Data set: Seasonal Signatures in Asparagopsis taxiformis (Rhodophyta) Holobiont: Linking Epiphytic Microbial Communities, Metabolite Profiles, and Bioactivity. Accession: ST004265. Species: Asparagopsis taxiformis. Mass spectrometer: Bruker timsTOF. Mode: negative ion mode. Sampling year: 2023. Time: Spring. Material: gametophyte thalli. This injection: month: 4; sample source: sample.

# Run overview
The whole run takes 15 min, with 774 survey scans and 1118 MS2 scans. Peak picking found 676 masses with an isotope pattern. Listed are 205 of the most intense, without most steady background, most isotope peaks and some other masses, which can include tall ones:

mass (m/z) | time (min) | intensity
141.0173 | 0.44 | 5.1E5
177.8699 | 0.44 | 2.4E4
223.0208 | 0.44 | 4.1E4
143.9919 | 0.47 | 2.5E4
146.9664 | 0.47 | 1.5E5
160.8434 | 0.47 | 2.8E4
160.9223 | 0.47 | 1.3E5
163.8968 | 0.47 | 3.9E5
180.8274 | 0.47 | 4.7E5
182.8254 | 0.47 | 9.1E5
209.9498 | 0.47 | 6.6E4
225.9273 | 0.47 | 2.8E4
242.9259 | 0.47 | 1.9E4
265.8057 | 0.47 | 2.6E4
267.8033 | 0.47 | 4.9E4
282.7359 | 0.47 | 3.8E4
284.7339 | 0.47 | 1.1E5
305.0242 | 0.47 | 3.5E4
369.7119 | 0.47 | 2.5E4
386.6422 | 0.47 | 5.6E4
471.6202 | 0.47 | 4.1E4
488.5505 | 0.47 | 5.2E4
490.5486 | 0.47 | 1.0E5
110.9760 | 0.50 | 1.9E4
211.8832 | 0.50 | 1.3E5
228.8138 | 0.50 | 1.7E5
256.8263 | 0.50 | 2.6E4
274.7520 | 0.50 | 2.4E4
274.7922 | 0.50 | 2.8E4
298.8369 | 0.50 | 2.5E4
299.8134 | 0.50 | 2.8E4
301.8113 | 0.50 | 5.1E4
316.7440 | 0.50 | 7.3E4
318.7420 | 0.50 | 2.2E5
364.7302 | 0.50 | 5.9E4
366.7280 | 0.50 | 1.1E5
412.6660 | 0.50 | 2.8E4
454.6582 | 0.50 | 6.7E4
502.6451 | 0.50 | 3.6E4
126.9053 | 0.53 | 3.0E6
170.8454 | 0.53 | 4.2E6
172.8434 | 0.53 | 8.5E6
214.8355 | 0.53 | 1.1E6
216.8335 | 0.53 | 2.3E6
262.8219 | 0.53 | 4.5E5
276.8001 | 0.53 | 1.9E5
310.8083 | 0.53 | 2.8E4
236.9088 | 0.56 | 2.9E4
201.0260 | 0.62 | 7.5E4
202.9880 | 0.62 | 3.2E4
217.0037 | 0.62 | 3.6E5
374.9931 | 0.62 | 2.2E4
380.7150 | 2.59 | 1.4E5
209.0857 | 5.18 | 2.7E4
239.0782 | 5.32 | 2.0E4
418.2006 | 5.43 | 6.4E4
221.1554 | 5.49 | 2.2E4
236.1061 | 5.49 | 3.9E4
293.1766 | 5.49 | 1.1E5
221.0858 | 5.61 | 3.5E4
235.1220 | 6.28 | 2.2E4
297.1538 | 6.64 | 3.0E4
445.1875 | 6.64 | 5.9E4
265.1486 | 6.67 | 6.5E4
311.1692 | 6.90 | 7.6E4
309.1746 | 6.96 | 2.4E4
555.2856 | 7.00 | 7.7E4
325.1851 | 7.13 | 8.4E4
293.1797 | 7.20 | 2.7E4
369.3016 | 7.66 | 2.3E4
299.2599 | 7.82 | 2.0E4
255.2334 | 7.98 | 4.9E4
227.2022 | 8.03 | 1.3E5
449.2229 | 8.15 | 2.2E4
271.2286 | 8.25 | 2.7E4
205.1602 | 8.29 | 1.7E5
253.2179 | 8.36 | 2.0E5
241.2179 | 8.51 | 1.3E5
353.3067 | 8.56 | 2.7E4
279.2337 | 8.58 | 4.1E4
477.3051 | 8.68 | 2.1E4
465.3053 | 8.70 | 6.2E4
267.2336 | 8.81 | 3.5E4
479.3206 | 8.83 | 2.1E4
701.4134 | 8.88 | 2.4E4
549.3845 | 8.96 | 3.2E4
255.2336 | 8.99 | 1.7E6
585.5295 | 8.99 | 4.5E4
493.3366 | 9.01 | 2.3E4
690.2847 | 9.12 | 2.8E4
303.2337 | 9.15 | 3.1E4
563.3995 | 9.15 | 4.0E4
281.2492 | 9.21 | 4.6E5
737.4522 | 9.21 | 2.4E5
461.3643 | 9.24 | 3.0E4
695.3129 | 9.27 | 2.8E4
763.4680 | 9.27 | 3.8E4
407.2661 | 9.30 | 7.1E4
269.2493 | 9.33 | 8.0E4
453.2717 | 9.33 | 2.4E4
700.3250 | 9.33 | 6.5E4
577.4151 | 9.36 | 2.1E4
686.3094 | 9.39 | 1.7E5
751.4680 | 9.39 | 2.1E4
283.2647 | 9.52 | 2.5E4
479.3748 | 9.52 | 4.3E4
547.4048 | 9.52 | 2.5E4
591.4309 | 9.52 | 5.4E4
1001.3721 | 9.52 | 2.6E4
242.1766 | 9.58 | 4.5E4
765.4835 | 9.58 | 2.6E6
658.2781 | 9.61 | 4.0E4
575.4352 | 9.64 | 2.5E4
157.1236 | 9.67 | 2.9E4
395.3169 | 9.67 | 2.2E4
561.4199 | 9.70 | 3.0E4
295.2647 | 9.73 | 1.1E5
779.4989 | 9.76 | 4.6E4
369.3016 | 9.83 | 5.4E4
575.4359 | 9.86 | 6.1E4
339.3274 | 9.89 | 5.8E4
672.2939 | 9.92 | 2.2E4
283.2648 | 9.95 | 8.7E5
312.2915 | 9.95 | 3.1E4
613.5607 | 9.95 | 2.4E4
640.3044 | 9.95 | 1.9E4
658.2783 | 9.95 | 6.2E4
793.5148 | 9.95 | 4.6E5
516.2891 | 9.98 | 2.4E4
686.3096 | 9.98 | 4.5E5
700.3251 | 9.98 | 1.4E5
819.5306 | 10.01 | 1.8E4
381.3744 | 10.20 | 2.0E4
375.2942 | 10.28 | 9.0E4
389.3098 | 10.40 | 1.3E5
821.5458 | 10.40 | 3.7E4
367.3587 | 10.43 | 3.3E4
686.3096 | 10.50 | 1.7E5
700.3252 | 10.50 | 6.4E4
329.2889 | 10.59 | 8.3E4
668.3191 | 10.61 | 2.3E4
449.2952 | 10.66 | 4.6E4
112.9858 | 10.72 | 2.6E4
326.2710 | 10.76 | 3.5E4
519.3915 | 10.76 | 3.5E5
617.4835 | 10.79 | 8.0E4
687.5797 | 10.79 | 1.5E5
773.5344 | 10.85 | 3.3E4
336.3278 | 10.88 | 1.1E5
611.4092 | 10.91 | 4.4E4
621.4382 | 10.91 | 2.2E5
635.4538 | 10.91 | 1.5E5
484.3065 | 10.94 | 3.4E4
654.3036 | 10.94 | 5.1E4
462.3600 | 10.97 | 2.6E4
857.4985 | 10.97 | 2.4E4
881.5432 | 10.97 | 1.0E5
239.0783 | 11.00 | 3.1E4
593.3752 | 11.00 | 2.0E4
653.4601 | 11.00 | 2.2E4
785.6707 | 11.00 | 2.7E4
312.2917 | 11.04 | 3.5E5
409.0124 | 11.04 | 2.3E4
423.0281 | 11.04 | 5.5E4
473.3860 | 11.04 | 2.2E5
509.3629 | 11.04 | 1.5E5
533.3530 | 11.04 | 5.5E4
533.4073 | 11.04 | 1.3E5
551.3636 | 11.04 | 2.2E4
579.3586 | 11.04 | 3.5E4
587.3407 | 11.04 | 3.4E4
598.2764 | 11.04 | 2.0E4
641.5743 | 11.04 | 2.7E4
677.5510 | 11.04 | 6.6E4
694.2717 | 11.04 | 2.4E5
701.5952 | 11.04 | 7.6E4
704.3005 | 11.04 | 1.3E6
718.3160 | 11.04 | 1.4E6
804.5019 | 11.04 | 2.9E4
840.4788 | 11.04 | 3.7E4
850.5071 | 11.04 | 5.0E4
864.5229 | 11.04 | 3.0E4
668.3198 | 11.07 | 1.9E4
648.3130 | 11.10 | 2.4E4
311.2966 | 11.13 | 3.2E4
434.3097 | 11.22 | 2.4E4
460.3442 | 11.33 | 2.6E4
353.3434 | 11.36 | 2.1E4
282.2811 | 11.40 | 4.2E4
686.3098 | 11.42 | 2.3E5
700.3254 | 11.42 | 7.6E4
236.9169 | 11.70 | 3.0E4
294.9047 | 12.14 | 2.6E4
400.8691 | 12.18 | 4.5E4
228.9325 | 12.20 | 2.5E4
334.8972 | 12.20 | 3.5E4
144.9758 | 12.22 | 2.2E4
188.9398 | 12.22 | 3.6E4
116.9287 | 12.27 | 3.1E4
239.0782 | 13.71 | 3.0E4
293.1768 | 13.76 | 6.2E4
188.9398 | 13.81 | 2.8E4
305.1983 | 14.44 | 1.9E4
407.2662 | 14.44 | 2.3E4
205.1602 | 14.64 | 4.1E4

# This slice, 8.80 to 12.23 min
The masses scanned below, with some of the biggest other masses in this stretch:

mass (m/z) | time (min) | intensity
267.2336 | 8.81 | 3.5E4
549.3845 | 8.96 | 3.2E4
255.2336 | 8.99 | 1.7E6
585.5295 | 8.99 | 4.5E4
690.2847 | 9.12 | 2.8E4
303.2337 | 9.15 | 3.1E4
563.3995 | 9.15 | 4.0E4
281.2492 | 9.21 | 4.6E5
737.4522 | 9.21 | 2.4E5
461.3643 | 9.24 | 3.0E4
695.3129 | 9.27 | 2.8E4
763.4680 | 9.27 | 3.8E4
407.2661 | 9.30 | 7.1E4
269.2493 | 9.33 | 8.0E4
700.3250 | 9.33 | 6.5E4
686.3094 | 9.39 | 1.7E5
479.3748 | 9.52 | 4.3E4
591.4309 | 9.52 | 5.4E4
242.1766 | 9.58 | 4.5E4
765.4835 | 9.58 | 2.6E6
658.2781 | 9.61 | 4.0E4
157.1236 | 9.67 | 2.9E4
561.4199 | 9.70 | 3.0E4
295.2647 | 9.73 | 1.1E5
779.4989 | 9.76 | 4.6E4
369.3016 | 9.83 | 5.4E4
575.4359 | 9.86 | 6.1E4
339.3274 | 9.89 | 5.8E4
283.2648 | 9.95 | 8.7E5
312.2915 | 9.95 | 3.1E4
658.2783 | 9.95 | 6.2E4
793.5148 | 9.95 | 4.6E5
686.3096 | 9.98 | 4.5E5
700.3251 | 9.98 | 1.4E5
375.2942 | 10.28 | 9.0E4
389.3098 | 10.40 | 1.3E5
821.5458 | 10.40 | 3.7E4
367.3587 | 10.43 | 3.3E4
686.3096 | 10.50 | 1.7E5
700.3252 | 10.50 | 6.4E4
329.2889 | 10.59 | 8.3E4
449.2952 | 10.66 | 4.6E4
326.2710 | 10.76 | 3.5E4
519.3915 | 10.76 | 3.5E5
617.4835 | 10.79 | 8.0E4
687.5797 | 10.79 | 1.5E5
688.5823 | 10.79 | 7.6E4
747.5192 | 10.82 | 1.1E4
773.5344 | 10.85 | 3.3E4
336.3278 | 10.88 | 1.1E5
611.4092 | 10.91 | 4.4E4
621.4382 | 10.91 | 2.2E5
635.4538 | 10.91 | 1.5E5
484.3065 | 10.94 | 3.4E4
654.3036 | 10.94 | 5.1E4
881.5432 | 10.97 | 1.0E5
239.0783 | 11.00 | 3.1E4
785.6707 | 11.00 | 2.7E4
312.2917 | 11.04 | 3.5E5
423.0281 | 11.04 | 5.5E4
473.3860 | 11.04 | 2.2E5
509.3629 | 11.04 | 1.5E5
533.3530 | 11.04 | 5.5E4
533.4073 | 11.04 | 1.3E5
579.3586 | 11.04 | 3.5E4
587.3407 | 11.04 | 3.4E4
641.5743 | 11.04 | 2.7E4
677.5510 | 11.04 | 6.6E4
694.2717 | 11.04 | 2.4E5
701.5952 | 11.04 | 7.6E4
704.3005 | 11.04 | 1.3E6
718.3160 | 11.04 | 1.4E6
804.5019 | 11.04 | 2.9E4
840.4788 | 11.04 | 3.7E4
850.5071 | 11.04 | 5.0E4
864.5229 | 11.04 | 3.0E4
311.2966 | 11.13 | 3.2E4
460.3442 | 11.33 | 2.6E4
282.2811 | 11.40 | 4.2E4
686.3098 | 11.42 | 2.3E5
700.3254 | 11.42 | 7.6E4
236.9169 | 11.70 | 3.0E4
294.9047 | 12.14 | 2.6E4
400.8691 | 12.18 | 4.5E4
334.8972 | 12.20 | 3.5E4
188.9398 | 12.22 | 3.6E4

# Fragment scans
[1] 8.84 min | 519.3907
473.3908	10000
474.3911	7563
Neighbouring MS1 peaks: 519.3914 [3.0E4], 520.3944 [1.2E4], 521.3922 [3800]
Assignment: Ion formula C28H55O8-; adduct and structure open. This scan alone may not settle the call.

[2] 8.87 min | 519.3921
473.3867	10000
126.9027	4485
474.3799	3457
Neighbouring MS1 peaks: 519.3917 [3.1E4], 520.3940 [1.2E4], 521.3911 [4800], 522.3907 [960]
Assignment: Tentative composition C28H55O8-. (p = 0.60).
Peak assignments: 473.3867: C27H53O6-

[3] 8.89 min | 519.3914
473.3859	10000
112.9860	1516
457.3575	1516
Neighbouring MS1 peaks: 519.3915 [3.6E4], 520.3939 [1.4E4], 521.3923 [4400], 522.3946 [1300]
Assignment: Tentative composition C28H55O8-. (p = 0.84).
Peak assignments: 473.3859: C27H53O6-

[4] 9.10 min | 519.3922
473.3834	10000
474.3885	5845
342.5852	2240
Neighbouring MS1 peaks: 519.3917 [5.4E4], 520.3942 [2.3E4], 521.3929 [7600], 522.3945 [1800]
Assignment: Tentative composition C28H55O8-. (p = 0.72).
Peak assignments: 473.3834: C27H53O6-

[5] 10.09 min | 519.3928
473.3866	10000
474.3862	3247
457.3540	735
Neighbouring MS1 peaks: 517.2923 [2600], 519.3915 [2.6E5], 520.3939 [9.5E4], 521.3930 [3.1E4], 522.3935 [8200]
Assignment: Tentative composition C28H55O8-. (p = 0.72).
Peak assignments: 457.3540: C26H49O6-; 473.3866: C27H53O6-

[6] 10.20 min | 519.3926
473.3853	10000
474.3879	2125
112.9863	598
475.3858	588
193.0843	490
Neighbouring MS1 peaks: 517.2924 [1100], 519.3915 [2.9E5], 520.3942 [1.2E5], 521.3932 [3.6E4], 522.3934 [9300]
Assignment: Ion formula C28H55O8-; adduct and structure open. This scan alone may not settle the call. (p = 0.96).
Peak assignments: 473.3853: C27H53O6-

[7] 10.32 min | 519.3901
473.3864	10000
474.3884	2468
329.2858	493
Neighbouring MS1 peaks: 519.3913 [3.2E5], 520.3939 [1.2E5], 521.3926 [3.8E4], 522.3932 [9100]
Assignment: Ion formula C28H55O8-; adduct and structure open. (p = 0.93).
Peak assignments: 473.3864: C27H53O6-

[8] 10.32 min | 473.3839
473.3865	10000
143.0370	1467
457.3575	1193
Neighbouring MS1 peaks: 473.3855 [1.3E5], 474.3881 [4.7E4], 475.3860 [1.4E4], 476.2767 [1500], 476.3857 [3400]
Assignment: Tentative composition C27H53O6-. This scan alone may not settle the call.

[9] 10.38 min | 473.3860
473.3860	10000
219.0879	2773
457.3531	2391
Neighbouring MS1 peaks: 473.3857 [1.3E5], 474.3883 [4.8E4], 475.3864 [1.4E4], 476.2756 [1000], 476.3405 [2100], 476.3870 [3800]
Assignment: Tentative composition C27H53O6-. This scan alone may not settle the call. (p = 0.82).
Peak assignments: 219.0879: C9H15O6-; 457.3531: C26H49O6-; 473.3860: precursor

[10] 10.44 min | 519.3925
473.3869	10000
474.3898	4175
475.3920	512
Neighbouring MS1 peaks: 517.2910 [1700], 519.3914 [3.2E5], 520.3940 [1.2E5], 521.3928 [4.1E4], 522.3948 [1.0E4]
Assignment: Tentative composition C28H55O8-. (p = 0.72).
Peak assignments: 473.3869: C27H53O6-

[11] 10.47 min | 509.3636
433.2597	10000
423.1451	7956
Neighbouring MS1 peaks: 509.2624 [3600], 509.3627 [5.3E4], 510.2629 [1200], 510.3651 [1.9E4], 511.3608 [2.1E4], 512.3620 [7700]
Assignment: Tentative composition C33H49O4-. This scan alone may not settle the call. Much of the strong signal is not assigned to this ion.

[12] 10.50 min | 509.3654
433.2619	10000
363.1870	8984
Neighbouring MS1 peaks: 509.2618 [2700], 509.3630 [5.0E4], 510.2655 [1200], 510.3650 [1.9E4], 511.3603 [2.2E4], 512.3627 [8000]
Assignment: Tentative composition C33H49O4-. This scan alone may not settle the call. Much of the strong signal is not assigned to this ion.

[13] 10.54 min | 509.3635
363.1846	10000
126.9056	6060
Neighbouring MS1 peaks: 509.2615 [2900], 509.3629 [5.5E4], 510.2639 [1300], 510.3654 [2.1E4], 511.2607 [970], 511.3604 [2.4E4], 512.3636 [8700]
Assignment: Tentative composition C33H49O4-. This scan alone may not settle the call. Much of the strong signal is not assigned to this ion.

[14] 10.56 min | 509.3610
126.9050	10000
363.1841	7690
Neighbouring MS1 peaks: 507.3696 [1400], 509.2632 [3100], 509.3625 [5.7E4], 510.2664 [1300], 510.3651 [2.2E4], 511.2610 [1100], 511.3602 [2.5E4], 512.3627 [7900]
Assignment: Ion formula C27H54ClO6-; adduct and structure open. Another ion of the same compound would help confirm this. Much of the strong signal is not assigned to this ion.

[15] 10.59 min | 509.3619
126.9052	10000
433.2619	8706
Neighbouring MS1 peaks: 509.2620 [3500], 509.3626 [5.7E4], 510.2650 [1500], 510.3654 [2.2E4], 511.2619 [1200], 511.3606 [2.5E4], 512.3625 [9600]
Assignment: Tentative composition C33H49O4-. This scan alone may not settle the call. Much of the strong signal is not assigned to this ion.

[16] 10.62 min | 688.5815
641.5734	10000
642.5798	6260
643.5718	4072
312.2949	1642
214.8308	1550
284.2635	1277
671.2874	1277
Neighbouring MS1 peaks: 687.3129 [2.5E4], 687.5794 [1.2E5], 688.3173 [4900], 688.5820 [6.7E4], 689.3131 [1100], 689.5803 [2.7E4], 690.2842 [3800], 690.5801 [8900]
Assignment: Reads as inorganic or metal-containing ion. (p = 0.80)

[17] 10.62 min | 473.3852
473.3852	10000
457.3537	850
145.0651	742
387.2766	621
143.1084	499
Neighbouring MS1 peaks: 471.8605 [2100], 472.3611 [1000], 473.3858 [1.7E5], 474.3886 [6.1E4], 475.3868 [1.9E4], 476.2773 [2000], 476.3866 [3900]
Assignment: Ion formula C27H53O6-; adduct and structure open. (p = 0.94).
Peak assignments: 143.1084: C8H15O2-; 145.0651: C10H9O-; 387.2766: C21H39O6-; 457.3537: C26H49O6-; 473.3852: precursor

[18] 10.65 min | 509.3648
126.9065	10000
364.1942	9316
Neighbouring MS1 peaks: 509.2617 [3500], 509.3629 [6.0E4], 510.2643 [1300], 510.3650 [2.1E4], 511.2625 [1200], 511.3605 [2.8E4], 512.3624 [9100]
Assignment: Tentative composition C33H49O4-. This scan alone may not settle the call. Much of the strong signal is not assigned to this ion.

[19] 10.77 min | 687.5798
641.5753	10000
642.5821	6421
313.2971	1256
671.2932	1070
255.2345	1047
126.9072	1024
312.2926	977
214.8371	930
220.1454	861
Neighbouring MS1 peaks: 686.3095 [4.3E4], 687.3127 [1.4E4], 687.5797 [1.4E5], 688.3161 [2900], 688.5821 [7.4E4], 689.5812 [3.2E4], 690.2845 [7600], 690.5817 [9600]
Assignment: Reads as inorganic or metal-containing ion. (p = 0.80)

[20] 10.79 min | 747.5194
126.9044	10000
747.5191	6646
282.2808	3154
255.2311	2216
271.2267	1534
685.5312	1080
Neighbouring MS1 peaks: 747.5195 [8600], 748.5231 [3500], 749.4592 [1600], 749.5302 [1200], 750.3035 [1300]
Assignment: Ion formula C40H76O10P-; adduct and structure open. This scan alone may not settle the call. Much of the strong signal is not assigned to this ion.

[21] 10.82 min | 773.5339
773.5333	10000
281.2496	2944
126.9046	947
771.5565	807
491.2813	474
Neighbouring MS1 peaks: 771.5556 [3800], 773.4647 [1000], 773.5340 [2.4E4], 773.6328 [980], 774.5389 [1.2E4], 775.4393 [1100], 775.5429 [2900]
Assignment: C42H78O10P-; most likely C42H79O10P as [M-H]-. No structure assigned. (p = 0.90).
Peak assignments: 281.2496: C18H33O2-; 773.5333: precursor

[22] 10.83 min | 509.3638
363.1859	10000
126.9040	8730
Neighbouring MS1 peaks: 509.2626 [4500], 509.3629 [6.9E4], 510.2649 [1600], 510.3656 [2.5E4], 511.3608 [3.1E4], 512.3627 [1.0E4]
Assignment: Tentative composition C33H49O4-. This scan alone may not settle the call. Much of the strong signal is not assigned to this ion.

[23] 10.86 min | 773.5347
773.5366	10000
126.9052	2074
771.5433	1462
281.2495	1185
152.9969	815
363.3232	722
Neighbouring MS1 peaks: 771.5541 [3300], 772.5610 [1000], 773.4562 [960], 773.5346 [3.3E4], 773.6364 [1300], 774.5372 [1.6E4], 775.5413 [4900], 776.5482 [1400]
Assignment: The fragments point to phosphatidylglycerol (or its isomer BMP): PG 18:1_18:1, C42H79O10P, [M-H]-. Double-bond positions are not determined.
Peak assignments: 152.9969: C3H6O5P-; 281.2495: C18H33O2-; 773.5366: precursor

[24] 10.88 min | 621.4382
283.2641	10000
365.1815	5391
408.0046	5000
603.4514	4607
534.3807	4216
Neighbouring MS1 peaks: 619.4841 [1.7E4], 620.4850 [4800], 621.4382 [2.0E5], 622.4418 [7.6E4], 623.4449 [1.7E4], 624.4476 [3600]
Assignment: Tentative composition C36H61O8-. This scan alone may not settle the call. Much of the strong signal is not assigned to this ion.

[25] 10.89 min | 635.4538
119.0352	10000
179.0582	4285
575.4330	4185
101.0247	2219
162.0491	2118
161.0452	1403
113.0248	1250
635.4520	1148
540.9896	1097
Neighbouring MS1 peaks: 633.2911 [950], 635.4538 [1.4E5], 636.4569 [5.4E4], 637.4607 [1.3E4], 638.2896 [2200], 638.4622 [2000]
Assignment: Tentatively Daucosterol, CCC(CCC(C)C1CCC2C3CC=C4CC(OC5OC(CO)C(O)C(O)C5O)CCC4(C)C3CCC12C)C(C)C or a related isomer (C35H60O6, [M+CH3COO]-). (p = 0.69). Likely class: Steroids and steroid derivatives.
Peak assignments: 101.0247: C4H5O3-; 113.0248: C5H5O3-; 119.0352: C4H7O4-; 161.0452: C6H9O5-; 575.4330: C35H59O6-; 635.4520: precursor
Chance of each structure for C35H60O6 [M+CH3COO]-: Daucosterol, CCC(CCC(C)C1CCC2C3CC=C4CC(OC5OC(CO)C(O)C(O)C5O)CCC4(C)C3CCC12C)C(C)C (0.37); CCC(CCC(C)C1CCC2C3CC=C4CC(OC5OC(CO)C(O)C(O)C5O)CCC4(C)C3CC(C)C12)C(C)C (0.04); CCC(CCC(C)C1CCC2(C)C3CC=C4CC(OC5OC(CO)C(O)C(O)C5O)CCC4C3CCC12C)C(C)C (0.03); none of these (0.56)

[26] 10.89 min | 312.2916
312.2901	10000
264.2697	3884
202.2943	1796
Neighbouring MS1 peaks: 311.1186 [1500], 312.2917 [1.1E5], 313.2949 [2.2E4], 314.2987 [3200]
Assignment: C19H38NO2-; most likely C19H39NO2 as [M-H]-. No structure assigned. This scan alone may not settle the call. (p = 0.90).
Peak assignments: 264.2697: C18H34N-; 312.2901: precursor
Chance of each structure for C19H39NO2 [M-H]-: 2-aminononadecanoic acid, CCCCCCCCCCCCCCCCCC(N)C(=O)O (0.11); 16-methylheptadecylcarbamic acid, CC(C)CCCCCCCCCCCCCCCNC(=O)O (0.07); octadecylcarbamic acid, CCCCCCCCCCCCCCCCCCNC(=O)O (0.05); none of these (0.77)

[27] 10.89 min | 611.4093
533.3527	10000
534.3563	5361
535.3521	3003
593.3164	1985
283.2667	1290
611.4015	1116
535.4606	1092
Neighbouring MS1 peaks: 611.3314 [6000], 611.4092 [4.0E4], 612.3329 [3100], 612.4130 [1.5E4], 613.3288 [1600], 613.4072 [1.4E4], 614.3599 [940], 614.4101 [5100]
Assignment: Comes out with scan 25, and together they fit one molecule, C35H60O6, as [M+CH3COO]- there and [M+Cl]- here. So this ion is probably C35H60ClO6-.

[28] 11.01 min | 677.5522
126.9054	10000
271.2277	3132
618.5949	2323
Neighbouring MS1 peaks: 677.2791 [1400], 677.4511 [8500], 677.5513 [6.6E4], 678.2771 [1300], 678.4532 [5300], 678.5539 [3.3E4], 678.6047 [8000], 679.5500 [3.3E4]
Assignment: Reads as inorganic or metal-containing ion. This scan alone may not settle the call. (p = 0.78)

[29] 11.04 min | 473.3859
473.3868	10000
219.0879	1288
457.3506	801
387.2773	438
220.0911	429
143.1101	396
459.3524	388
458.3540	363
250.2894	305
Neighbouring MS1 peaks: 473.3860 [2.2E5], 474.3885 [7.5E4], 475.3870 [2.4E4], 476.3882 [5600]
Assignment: Tentative composition C27H53O6-. Another ion of the same compound would help confirm this.

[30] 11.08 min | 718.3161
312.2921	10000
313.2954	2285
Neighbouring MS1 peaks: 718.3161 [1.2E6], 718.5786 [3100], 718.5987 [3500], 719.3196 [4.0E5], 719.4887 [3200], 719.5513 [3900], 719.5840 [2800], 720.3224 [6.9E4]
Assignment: Best formula C38H44F3N7O2S as [M-H]-; not identified further.

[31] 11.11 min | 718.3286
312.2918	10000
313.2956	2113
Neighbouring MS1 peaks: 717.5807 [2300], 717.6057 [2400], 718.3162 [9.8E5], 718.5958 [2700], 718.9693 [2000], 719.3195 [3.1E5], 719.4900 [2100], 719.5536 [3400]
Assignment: Ion C36H42F2N9O5-; neutral C36H43F2N9O5, RDBE 19; structure open.

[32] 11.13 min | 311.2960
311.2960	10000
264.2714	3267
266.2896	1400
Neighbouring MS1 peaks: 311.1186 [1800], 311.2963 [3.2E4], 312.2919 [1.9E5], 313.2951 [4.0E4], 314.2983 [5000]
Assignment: Tentative composition C20H39O2-.

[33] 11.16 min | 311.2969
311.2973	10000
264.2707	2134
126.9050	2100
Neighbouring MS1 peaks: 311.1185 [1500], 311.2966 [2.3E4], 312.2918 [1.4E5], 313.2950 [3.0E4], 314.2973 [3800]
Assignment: Tentative composition C20H39O2-. This scan alone may not settle the call.

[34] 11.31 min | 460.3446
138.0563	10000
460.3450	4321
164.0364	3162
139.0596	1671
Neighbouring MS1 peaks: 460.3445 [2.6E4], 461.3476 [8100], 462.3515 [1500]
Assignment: Tentative composition C28H46NO4-. (p = 0.54).
Peak assignments: 138.0563: C7H8NO2-; 164.0364: C8H6NO3-; 460.3450: precursor
Chance of each structure for C28H47NO4 [M-H]-: CC(=CCOC(=O)CCC1=C(C)C(O)=NC1=O)CCCC(C)CCCC(C)CCCC(C)C (0.45); none of these (0.55)

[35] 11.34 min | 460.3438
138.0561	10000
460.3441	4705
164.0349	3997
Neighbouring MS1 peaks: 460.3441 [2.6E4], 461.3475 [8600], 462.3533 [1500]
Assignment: Tentative composition C28H46NO4-. (p = 0.54).
Peak assignments: 138.0561: C7H8NO2-; 164.0349: C8H6NO3-; 460.3441: precursor
Chance of each structure for C28H47NO4 [M-H]-: CC(=CCOC(=O)CCC1=C(C)C(O)=NC1=O)CCCC(C)CCCC(C)CCCC(C)C (0.45); none of these (0.55)

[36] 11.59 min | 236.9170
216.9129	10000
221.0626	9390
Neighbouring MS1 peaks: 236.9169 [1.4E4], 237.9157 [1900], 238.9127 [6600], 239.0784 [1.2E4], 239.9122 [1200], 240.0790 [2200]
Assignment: Reads as inorganic or metal-containing ion. This scan alone may not settle the call. (p = 0.76)

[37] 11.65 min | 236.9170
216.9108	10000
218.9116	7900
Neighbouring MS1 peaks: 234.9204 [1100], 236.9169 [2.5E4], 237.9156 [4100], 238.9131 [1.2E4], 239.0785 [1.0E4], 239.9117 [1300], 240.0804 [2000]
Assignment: Reads as inorganic or metal-containing ion. This scan alone may not settle the call. (p = 0.77)

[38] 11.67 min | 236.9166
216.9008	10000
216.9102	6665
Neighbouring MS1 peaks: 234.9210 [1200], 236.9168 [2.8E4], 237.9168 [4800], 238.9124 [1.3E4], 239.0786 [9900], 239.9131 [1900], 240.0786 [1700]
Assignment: Reads as inorganic or metal-containing ion. This scan alone may not settle the call. (p = 0.78)

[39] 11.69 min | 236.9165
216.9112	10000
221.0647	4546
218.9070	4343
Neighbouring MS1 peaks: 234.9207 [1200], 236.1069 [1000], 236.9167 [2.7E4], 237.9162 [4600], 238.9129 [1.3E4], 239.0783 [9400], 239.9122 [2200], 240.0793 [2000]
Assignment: Reads as inorganic or metal-containing ion. This scan alone may not settle the call. (p = 0.78)

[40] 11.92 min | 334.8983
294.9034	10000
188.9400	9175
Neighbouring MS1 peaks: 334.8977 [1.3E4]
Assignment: Reads as inorganic or metal-containing ion. This scan alone may not settle the call. (p = 0.71)

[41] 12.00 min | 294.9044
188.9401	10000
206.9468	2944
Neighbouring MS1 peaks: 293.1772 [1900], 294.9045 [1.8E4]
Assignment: Reads as inorganic or metal-containing ion. (p = 0.80)

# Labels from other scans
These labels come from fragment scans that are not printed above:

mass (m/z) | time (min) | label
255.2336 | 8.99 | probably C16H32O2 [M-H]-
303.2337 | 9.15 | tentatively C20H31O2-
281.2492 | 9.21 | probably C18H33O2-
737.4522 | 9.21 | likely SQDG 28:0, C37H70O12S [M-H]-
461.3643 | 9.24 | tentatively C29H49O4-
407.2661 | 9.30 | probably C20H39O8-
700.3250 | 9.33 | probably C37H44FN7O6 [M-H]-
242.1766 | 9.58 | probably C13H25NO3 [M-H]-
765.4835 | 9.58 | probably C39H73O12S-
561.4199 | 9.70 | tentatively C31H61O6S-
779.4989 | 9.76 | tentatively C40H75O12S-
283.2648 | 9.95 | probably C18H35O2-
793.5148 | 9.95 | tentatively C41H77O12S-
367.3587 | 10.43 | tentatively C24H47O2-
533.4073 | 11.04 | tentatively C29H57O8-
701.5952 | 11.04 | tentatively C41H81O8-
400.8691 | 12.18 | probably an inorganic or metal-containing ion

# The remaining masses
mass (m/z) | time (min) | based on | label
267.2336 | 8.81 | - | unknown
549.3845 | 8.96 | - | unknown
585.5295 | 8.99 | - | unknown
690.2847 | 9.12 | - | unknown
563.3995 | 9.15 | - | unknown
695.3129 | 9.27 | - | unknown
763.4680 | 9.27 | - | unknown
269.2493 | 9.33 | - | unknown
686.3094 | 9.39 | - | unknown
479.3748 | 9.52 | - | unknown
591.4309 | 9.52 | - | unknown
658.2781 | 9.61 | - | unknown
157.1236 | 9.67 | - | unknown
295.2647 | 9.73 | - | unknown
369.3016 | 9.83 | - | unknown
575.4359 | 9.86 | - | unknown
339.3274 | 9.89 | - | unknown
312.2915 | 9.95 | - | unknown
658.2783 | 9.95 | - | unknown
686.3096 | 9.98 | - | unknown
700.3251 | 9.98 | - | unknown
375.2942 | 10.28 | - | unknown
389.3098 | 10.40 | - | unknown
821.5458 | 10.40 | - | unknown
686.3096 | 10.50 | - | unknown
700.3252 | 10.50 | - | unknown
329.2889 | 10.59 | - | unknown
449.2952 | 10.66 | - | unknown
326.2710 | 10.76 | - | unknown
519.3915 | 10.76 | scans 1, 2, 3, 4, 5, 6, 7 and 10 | probably C28H55O8-
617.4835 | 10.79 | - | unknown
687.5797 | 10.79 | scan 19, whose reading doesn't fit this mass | unknown
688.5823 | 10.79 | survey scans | probably an isotope peak of 687.5797
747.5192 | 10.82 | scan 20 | probably C40H76O10P- (the spectrum may be mixed)
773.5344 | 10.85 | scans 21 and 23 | PG 18:1_18:1 or its isomer BMP, C42H79O10P [M-H]-
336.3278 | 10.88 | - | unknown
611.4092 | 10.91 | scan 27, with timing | probably [M+Cl]- of the molecule that gives 635.4538 (tentatively Daucosterol or an isomer)
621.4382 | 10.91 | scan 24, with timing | probably [M+HCOO]- of the molecule that gives 635.4538 (tentatively Daucosterol or an isomer)
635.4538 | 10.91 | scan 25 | tentatively Daucosterol or an isomer, C35H60O6 [M+CH3COO]-
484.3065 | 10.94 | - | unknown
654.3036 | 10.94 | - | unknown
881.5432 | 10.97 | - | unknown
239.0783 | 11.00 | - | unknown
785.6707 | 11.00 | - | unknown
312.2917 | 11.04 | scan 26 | probably C19H39NO2 [M-H]-
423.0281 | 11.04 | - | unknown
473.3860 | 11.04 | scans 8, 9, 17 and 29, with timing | probably [M-H]- of the molecule that gives 533.4073 (tentatively C27H54O6)
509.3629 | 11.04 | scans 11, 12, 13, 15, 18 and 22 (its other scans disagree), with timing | tentatively C33H49O4- (the spectrum may be mixed), though it may just be [M+Cl]- of the molecule that gives 533.4073 (tentatively C27H54O6)
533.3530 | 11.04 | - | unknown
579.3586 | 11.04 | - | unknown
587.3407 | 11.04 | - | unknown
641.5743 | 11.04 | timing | probably [M-H]- of the molecule that gives 701.5952 (tentatively C39H78O6)
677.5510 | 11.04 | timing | probably [M+Cl]- of the molecule that gives 701.5952 (tentatively C39H78O6)
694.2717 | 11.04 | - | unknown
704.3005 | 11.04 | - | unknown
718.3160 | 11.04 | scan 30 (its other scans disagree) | probably C38H44F3N7O2S [M-H]-
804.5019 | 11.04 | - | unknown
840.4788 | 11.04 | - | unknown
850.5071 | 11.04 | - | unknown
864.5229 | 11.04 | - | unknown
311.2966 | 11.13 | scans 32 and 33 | tentatively C20H39O2-
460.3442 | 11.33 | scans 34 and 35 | tentatively C28H46NO4-
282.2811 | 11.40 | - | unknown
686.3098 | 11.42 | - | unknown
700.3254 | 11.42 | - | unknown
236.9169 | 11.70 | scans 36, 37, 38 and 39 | probably an inorganic or metal-containing ion
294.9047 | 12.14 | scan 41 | probably an inorganic or metal-containing ion
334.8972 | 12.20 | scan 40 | probably an inorganic or metal-containing ion
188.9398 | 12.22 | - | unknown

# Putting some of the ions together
- At 10.91 min, 3 masses probably come from one molecule, tentatively Daucosterol or an isomer (C35H60O6): 635.4538 [M+CH3COO]-, 621.4382 [M+HCOO]- and 611.4092 [M+Cl]-.
- At 11.04 min, 2 masses probably come from one molecule, C27H54O6: 533.4073 [M+CH3COO]- and 473.3860 [M-H]-.
- At 11.04 min, 3 masses probably come from one molecule, C39H78O6: 701.5952 [M+CH3COO]-, 641.5743 [M-H]- and 677.5510 [M+Cl]-.